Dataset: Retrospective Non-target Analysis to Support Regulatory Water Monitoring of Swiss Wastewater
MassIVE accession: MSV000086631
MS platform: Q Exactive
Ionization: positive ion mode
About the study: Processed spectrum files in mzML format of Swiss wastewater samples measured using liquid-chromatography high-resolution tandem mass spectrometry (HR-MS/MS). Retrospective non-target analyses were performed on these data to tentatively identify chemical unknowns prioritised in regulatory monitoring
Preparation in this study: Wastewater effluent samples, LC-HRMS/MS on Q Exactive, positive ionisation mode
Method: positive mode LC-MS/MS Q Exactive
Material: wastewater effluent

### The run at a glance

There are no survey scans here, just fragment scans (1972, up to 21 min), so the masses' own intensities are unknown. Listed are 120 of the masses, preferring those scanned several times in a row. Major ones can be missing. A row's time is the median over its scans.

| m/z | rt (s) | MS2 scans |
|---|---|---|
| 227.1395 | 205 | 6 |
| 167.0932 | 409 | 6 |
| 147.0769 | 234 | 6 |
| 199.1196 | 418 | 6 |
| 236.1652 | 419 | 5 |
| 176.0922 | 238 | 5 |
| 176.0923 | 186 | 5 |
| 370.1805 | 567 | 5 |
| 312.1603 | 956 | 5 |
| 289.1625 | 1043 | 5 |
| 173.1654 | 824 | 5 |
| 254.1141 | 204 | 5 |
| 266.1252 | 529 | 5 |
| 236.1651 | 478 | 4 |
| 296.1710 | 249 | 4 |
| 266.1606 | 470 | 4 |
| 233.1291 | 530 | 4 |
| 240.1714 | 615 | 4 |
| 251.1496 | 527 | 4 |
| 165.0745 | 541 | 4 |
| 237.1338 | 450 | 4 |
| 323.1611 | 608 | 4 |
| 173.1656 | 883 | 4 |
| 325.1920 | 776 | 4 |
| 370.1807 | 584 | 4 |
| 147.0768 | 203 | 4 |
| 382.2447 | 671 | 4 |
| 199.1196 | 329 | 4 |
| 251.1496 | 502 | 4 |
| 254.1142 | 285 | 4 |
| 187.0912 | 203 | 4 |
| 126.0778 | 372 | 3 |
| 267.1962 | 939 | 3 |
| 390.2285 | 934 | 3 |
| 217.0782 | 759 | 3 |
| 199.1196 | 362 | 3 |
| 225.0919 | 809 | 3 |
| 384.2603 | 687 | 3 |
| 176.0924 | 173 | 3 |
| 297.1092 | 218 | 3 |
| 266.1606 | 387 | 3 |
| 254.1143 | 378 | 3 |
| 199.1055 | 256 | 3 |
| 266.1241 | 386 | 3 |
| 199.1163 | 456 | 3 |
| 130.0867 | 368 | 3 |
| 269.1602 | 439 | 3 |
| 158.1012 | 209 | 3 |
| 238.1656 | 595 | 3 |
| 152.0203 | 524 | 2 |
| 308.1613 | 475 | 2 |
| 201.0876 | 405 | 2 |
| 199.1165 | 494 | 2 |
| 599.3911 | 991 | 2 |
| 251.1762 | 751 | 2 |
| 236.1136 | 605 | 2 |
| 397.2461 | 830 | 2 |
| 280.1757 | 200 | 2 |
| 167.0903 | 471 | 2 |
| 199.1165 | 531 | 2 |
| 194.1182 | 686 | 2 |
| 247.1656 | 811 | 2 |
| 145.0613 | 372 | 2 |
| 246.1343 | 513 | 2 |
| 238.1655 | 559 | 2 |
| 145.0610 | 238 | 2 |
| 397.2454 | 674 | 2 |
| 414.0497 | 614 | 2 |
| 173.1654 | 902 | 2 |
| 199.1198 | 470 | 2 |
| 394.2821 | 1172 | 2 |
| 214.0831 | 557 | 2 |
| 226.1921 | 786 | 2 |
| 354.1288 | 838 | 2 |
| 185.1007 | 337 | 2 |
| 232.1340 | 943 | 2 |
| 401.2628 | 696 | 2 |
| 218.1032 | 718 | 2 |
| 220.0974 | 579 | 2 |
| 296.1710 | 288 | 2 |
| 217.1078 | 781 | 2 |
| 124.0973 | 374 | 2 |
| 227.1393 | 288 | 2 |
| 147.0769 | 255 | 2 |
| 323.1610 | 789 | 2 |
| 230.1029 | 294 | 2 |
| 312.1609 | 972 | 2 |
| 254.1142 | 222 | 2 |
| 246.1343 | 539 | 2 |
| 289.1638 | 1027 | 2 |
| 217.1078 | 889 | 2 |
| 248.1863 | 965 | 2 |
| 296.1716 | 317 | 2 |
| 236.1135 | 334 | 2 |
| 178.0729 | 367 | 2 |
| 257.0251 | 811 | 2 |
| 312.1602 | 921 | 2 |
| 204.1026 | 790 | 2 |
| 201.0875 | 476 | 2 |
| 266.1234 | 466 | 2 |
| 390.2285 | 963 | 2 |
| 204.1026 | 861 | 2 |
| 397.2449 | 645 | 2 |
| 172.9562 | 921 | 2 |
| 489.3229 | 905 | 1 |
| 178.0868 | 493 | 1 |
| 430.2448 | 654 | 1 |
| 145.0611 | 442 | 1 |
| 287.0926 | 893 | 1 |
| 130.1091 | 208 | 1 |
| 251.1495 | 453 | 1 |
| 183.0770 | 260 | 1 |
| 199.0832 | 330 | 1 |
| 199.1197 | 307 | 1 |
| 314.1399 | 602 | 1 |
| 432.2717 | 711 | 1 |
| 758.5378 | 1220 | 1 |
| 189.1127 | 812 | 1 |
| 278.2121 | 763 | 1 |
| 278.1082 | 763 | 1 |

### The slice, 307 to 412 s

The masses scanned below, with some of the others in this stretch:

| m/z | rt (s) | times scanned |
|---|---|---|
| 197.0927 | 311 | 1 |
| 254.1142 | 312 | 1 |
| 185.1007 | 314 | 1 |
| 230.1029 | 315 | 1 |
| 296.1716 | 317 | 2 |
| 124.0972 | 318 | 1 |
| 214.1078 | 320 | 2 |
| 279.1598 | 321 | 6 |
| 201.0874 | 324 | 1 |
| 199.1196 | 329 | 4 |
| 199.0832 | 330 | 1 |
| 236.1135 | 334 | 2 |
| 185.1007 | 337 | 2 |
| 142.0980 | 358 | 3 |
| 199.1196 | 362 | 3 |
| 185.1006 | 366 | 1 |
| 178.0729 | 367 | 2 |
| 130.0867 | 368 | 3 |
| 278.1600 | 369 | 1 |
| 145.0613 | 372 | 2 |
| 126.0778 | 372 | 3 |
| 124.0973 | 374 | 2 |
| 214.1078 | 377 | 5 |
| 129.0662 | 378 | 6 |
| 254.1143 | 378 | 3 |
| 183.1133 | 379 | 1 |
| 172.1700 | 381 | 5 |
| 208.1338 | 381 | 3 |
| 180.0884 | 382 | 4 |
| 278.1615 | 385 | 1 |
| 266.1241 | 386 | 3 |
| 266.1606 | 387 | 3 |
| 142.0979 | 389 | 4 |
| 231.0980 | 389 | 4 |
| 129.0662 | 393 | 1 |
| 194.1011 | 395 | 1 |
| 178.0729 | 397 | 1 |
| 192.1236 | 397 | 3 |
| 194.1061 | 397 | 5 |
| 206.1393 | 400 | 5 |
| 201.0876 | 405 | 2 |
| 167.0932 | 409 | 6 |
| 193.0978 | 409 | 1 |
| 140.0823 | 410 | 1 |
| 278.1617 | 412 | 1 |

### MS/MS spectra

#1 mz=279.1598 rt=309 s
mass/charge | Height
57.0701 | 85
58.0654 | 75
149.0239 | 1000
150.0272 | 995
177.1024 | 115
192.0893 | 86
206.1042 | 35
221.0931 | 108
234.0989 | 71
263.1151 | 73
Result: [M+H]+ of C16H22O4; a weak lead is Dibutyl phthalate, CCCCOC(=O)c1ccccc1C(=O)OCCCC or something close to it. Some main peaks are unassigned, so the spectrum may be mixed.

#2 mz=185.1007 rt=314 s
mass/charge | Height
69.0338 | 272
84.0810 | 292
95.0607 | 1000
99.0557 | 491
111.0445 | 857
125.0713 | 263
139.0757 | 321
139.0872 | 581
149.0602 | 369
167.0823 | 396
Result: Tentative composition C9H14NO3+. What was isolated is the M+1 isotope of that ion. Confidence 0.86.

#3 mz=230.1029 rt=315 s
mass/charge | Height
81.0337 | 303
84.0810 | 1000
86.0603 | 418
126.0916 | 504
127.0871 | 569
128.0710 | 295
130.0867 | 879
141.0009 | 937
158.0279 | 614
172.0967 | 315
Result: Tentative composition C10H16NO5+. Confidence 0.57.
Peak formulas, by exact mass: 81.0337: C5H5O+ (loss of C5H11NO4); 84.0810: C5H10N+ (loss of C5H6O5); 86.0603: C4H8NO+ (loss of C6H8O4); 126.0916: C7H12NO+ (loss of C3H4O4); 128.0710: C6H10NO2+ (loss of C4H6O3); 130.0867: C6H12NO2+ (loss of C4H4O3); 172.0967: C8H14NO3+ (loss of C2H2O2)

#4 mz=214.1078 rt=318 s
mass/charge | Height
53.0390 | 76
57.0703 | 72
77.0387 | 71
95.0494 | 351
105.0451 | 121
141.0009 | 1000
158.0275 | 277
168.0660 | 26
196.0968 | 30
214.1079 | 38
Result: Tentative composition C10H16NO4+. This spectrum alone may not be enough to confirm it. Some main peaks are unassigned, so the spectrum may be mixed.

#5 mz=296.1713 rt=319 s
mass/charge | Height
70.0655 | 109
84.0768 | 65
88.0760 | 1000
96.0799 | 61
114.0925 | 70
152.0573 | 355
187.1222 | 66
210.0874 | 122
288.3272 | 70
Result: Likely formula C12H25NO7 ([M+H]+, ion C12H26NO7+). Confidence 0.84.
Peak formulas, by exact mass: 70.0655: C4H8N+; 88.0760: C4H10NO+; 114.0925: C6H12NO+ (loss of C6H14O6)

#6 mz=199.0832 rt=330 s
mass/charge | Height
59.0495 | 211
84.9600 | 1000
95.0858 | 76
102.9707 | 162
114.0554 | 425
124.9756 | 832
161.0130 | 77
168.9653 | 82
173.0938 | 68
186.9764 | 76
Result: Small ions: 114.0554 C5H8NO2+, 95.0858 C7H11+, 59.0495 C3H7O+.

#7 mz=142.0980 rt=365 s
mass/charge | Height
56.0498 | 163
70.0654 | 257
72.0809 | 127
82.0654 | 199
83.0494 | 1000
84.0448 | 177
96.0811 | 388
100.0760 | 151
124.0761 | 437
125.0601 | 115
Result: Likely formula C6H11N3O ([M+H]+, ion C6H12N3O+). Confidence 0.91.
Peak formulas, by exact mass: 56.0498: C3H6N+ (loss of C3H6N2O); 70.0654: C4H8N+ (loss of C2H4N2O); 72.0809: C4H10N+ (loss of C2H2N2O); 82.0654: C5H8N+ (loss of CH4N2O); 83.0494: C5H7O+ (loss of CH5N3); 84.0448: C4H6NO+ (loss of C2H6N2); 100.0760: C5H10NO+ (loss of CH2N2)

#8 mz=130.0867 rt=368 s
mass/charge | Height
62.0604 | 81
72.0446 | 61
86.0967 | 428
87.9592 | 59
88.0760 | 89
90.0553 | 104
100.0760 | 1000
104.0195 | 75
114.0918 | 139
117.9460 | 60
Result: Likely formula C6H11NO2 ([M+H]+, ion C6H12NO2+). Confidence 0.92.
Peak formulas, by exact mass: 62.0604: C2H8NO+ (loss of C4H4O); 72.0446: C3H6NO+ (loss of C3H6O); 86.0967: C5H12N+ (loss of CO2); 88.0760: C4H10NO+ (loss of C2H2O); 90.0553: C3H8NO2+ (loss of C3H4); 100.0760: C5H10NO+ (loss of CH2O)

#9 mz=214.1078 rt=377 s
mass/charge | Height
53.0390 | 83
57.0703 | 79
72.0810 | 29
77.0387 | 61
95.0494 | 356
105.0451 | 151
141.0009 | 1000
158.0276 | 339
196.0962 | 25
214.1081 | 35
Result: Tentative composition C10H16NO4+. This spectrum alone may not be enough to confirm it. Some main peaks are unassigned, so the spectrum may be mixed.

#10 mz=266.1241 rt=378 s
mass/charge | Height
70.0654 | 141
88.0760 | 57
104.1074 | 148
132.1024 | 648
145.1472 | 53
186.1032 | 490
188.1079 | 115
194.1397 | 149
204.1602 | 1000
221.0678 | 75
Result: Small ions: 132.1024 C6H14NO2+, 104.1074 C5H14NO+, 88.0760 C4H10NO+, 70.0654 C4H8N+.

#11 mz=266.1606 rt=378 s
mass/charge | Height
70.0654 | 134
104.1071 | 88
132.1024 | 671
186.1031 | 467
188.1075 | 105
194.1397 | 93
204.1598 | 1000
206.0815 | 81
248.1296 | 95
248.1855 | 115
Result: Tentative composition C11H24NO6+. Confidence 0.80.
Peak formulas, by exact mass: 70.0654: C4H8N+ (loss of C7H16O6); 104.1071: C5H14NO+ (loss of C6H10O5); 132.1024: C6H14NO2+ (loss of C5H10O4); 194.1397: C8H20NO4+ (loss of C3H4O2); 204.1598: C10H22NO3+ (loss of CH2O3)
Possible structures for C11H23NO6 [M+H]+ (probability): NCCOCCOCCOCCOCCC(=O)O: 10%; none of these: 90%

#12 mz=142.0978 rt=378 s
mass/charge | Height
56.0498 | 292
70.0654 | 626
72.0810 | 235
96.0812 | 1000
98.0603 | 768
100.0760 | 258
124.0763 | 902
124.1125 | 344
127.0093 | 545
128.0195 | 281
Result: Likely formula C6H11N3O ([M+H]+, ion C6H12N3O+).

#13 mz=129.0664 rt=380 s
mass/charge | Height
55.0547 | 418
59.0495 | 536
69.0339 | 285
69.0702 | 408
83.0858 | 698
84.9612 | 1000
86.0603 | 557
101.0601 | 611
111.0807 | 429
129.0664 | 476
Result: Composition C5H9N2O2+; not identified further.

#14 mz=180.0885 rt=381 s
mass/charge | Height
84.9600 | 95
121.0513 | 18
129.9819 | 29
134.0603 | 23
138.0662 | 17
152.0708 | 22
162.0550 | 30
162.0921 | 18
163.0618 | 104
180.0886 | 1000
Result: Tentative composition C7H10N5O+. This spectrum alone may not be enough to confirm it.

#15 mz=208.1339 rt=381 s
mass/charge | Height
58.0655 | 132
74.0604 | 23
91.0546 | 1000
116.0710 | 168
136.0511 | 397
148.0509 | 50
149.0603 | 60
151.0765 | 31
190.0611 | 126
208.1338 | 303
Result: Likely formula C12H18NO2 ([M]+, ion C12H18NO2+). Confidence 0.76.
Peak formulas, by exact mass: 58.0655: C3H8N+ (loss of C9H10O2); 91.0546: C7H7+ (loss of C5H11NO2); 116.0710: C5H10NO2+ (loss of C7H8); 149.0603: C9H9O2+ (loss of C3H9N); 208.1338: C12H18NO2+ precursor
Possible structures for C12H18NO2 [M]+ (probability): CC(=O)OC[N+](C)(C)Cc1ccccc1 (in silico): 18%; none of these: 82%

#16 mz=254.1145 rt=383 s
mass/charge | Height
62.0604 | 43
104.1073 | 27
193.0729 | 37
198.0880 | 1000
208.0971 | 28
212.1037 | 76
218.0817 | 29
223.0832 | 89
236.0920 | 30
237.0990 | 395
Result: Composition C11H16N3O4+; not identified further. A better scan would help confirm this. Confidence 0.91.
Peak formulas, by exact mass: 62.0604: C2H8NO+ (loss of C9H8N2O3); 198.0880: C8H12N3O3+ (loss of C3H4O); 212.1037: C9H14N3O3+ (loss of C2H2O)

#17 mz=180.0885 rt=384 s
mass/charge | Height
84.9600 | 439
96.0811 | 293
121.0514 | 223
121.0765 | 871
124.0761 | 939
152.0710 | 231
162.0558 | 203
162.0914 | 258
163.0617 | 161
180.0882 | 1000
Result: Tentative composition C7H10N5O+. This spectrum alone may not be enough to confirm it.

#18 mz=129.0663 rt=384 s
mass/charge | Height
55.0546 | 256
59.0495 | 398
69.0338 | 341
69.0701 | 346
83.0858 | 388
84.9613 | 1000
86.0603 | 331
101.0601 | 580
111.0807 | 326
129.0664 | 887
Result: Composition C5H9N2O2+; not identified further.

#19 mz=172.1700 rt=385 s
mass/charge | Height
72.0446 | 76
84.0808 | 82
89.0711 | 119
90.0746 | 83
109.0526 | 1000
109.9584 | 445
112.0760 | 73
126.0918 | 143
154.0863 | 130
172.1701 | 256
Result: Tentative composition C10H22NO+. Some main peaks are unassigned, so the spectrum may be mixed.

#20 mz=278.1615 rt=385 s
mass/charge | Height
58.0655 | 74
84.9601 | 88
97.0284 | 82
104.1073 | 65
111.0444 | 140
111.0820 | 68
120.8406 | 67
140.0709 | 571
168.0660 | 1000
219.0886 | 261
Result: Mass differences fit C3H9N to 219.0886. Small ions: 104.1073 C5H14NO+, 58.0655 C3H8N+.

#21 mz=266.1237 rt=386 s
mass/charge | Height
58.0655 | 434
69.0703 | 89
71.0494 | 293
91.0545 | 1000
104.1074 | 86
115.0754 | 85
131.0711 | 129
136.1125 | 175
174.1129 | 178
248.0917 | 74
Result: Tentative formulas, best first: C10H20NO7+, score 0.60. If C10H20NO7+: fragments: 174.1129 C8H16NO3+, 131.0711 C6H11O3+, 115.0754 C6H11O2+, 91.0545 C7H7+, 71.0494 C4H7O+, 69.0703 C5H9+.

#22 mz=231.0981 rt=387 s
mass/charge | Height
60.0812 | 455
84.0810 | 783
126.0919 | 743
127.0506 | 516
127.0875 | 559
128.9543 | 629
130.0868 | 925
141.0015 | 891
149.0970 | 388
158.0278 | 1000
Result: Composition C9H15N2O5+; not identified further. A better scan would help confirm this. Confidence 0.95.
Peak formulas, by exact mass: 60.0812: C3H10N+ (loss of C6H5NO5); 84.0810: C5H10N+ (loss of C4H5NO5); 126.0919: C7H12NO+ (loss of C2H3NO4); 127.0506: C5H7N2O2+ (loss of C4H8O3); 127.0875: C6H11N2O+ (loss of C3H4O4); 130.0868: C6H12NO2+ (loss of C3H3NO3)

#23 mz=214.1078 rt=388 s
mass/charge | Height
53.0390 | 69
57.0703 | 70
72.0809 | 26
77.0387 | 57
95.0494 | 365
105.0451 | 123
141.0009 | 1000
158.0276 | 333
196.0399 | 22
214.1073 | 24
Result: Tentative composition C10H16NO4+. This spectrum alone may not be enough to confirm it. Some main peaks are unassigned, so the spectrum may be mixed.

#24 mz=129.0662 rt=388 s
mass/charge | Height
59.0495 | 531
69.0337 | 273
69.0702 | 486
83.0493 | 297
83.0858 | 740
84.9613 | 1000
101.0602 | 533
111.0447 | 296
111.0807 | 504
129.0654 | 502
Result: Composition C5H9N2O2+; not identified further.

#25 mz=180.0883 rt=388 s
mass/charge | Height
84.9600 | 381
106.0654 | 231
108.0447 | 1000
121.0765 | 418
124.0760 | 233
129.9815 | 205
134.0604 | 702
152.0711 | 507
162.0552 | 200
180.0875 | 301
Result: Tentative composition C7H10N5O+. This spectrum alone may not be enough to confirm it.

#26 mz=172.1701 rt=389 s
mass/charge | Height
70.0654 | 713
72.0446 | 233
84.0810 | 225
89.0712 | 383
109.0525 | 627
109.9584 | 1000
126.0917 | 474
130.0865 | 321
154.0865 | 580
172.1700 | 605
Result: Tentative composition C10H22NO+.

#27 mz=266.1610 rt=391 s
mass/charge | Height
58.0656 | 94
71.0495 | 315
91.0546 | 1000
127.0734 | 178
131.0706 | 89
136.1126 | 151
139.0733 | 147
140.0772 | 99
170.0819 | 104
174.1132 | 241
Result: Tentative composition C11H24NO6+. A better scan would help confirm this. Confidence 0.70.
Peak formulas, by exact mass: 58.0656: C3H8N+; 71.0495: C4H7O+ (loss of C7H17NO5); 91.0546: C7H7+; 131.0706: C6H11O3+ (loss of C5H13NO3); 136.1126: C9H14N+; 170.0819: C8H12NO3+; 174.1132: C8H16NO3+ (loss of C3H8O3)

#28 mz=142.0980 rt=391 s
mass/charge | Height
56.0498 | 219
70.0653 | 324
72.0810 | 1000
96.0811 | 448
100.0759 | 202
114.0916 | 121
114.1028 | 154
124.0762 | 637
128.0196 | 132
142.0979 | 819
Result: Likely formula C6H11N3O ([M+H]+, ion C6H12N3O+). Confidence 0.78.
Peak formulas, by exact mass: 56.0498: C3H6N+ (loss of C3H6N2O); 70.0653: C4H8N+ (loss of C2H4N2O); 72.0810: C4H10N+ (loss of C2H2N2O); 100.0759: C5H10NO+ (loss of CH2N2); 114.1028: C5H12N3+ (loss of CO); 142.0979: C6H12N3O+ precursor

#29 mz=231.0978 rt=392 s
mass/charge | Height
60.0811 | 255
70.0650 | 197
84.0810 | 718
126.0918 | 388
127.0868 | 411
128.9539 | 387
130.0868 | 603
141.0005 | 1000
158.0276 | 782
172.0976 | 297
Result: Composition C9H15N2O5+; not identified further. A better scan would help confirm this. Confidence 0.92.
Peak formulas, by exact mass: 60.0811: C3H10N+ (loss of C6H5NO5); 70.0650: C4H8N+ (loss of C5H7NO5); 84.0810: C5H10N+ (loss of C4H5NO5); 126.0918: C7H12NO+ (loss of C2H3NO4); 127.0868: C6H11N2O+ (loss of C3H4O4); 130.0868: C6H12NO2+ (loss of C3H3NO3); 172.0976: C8H14NO3+ (loss of CHNO2)

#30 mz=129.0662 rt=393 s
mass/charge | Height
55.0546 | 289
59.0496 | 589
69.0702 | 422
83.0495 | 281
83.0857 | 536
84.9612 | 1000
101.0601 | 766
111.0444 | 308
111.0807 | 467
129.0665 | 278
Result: Composition C5H9N2O2+; not identified further.

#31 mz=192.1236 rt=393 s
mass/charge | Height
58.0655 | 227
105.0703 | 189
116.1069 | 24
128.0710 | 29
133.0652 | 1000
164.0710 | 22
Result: Tentative composition C8H18NO4+. This spectrum alone may not be enough to confirm it.

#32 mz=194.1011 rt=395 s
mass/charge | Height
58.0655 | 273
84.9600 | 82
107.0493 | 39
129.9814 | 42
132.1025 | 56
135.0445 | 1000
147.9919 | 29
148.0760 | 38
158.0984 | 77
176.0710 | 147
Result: Small ions: 132.1025 C6H14NO2+, 58.0655 C3H8N+.

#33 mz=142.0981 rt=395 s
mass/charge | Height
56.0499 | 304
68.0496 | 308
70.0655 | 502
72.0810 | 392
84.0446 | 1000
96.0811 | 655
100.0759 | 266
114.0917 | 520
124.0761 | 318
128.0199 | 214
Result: Likely formula C6H11N3O ([M+H]+, ion C6H12N3O+). Confidence 0.76.
Peak formulas, by exact mass: 56.0499: C3H6N+ (loss of C3H6N2O); 68.0496: C4H6N+ (loss of C2H6N2O); 70.0655: C4H8N+ (loss of C2H4N2O); 72.0810: C4H10N+ (loss of C2H2N2O); 84.0446: C4H6NO+ (loss of C2H6N2); 100.0759: C5H10NO+ (loss of CH2N2)

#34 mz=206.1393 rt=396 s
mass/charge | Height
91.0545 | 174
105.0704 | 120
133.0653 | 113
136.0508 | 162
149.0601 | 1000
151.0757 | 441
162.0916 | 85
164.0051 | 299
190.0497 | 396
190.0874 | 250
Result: No annotation.

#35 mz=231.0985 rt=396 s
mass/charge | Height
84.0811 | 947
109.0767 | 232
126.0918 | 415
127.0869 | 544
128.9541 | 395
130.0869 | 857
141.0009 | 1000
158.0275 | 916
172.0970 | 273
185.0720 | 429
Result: Composition C9H15N2O5+; not identified further. A better scan would help confirm this. Confidence 0.95.
Peak formulas, by exact mass: 84.0811: C5H10N+ (loss of C4H5NO5); 109.0767: C6H9N2+ (loss of C3H6O5); 126.0918: C7H12NO+ (loss of C2H3NO4); 127.0869: C6H11N2O+ (loss of C3H4O4); 130.0869: C6H12NO2+ (loss of C3H3NO3); 172.0970: C8H14NO3+ (loss of CHNO2)

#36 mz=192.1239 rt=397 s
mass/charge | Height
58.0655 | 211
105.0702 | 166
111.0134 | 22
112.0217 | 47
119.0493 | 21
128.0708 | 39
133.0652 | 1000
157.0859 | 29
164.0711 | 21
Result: Tentative composition C8H18NO4+. This spectrum alone may not be enough to confirm it.

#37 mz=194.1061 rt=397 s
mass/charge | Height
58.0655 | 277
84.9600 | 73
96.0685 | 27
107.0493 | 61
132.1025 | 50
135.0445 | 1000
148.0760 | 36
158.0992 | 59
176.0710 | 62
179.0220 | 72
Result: Small ions: 58.0655 C3H8N+.

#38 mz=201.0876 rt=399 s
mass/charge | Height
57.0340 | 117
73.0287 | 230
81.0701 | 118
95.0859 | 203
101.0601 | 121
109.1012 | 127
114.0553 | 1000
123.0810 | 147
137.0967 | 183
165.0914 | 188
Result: Composition C8H13N2O4+; not identified further. Confidence 1.00.
Peak formulas, by exact mass: 57.0340: C3H5O+ (loss of C5H8N2O3); 73.0287: C3H5O2+ (loss of C5H8N2O2); 81.0701: C6H9+ (loss of C2H4N2O4); 95.0859: C7H11+ (loss of CH2N2O4); 101.0601: C5H9O2+ (loss of C3H4N2O2); 114.0553: C5H8NO2+ (loss of C3H5NO2)

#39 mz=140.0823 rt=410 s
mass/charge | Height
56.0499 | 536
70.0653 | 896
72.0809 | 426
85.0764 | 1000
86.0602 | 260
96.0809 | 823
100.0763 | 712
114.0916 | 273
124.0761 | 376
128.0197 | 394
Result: Composition C6H10N3O+; not identified further. Confidence 0.99.
Peak formulas, by exact mass: 56.0499: C3H6N+ (loss of C3H4N2O); 70.0653: C4H8N+ (loss of C2H2N2O); 72.0809: C4H10N+ (loss of C2N2O); 85.0764: C4H9N2+ (loss of C2HNO); 86.0602: C4H8NO+ (loss of C2H2N2); 100.0763: C5H10NO+ (loss of CN2)

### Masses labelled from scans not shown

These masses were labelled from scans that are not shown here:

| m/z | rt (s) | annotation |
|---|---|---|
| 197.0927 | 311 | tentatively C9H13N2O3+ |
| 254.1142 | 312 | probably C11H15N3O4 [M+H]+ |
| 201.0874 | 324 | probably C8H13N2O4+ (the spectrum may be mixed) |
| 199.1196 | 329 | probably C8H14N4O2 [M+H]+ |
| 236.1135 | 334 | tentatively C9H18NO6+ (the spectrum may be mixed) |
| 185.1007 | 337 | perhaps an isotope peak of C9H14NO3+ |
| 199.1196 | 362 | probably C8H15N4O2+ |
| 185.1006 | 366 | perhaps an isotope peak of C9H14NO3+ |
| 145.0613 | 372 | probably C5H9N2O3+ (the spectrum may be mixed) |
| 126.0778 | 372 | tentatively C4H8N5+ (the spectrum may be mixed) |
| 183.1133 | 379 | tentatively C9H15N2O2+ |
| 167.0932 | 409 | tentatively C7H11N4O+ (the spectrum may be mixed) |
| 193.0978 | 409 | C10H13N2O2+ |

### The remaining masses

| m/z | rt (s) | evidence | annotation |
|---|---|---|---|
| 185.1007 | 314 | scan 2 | perhaps an isotope peak of C9H14NO3+ |
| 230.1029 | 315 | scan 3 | tentatively C10H16NO5+ |
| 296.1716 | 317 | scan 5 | probably C12H25NO7 [M+H]+ |
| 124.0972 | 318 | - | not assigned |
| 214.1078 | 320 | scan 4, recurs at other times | tentatively C10H16NO4+ (the spectrum may be mixed) (perhaps background, or a peak's tail) |
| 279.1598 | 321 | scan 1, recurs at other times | tentatively Dibutyl phthalate or an isomer, C16H22O4 [M+H]+ (the spectrum may be mixed), usually a lab contaminant (perhaps background, or a peak's tail) |
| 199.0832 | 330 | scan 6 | not assigned |
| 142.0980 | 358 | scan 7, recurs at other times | probably C6H11N3O [M+H]+ (perhaps background, or a peak's tail) |
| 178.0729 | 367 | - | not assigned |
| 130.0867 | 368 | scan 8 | probably C6H11NO2 [M+H]+ |
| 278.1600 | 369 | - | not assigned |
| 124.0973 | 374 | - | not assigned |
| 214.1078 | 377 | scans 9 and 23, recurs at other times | tentatively C10H16NO4+ (the spectrum may be mixed) (perhaps background, or a peak's tail) |
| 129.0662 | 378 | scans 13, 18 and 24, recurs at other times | probably C5H9N2O2+ (perhaps background, or a peak's tail) |
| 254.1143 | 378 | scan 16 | probably C11H16N3O4+ |
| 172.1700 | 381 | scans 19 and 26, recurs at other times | tentatively C10H22NO+ (the spectrum may be mixed) (perhaps background, or a peak's tail) |
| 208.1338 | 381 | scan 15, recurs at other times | probably C12H18NO2 [M]+ (perhaps background, or a peak's tail) |
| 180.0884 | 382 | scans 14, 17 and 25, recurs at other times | tentatively C7H10N5O+ (perhaps background, or a peak's tail) |
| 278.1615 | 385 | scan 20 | not assigned |
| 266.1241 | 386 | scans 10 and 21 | not assigned |
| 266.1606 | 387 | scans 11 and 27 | tentatively C11H24NO6+ |
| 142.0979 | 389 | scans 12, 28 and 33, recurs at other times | probably C6H11N3O [M+H]+ (perhaps background, or a peak's tail) |
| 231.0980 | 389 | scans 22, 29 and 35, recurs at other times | probably C9H15N2O5+ (perhaps background, or a peak's tail) |
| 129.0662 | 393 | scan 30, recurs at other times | probably C5H9N2O2+ (perhaps background, or a peak's tail) |
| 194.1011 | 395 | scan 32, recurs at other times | not assigned (perhaps background, or a peak's tail) |
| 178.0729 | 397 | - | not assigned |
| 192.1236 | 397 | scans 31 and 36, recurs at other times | tentatively C8H18NO4+ (perhaps background, or a peak's tail) |
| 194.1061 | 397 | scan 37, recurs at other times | not assigned (perhaps background, or a peak's tail) |
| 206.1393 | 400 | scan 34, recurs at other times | not assigned (perhaps background, or a peak's tail) |
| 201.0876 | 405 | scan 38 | C8H13N2O4+ |
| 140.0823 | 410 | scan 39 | C6H10N3O+ |
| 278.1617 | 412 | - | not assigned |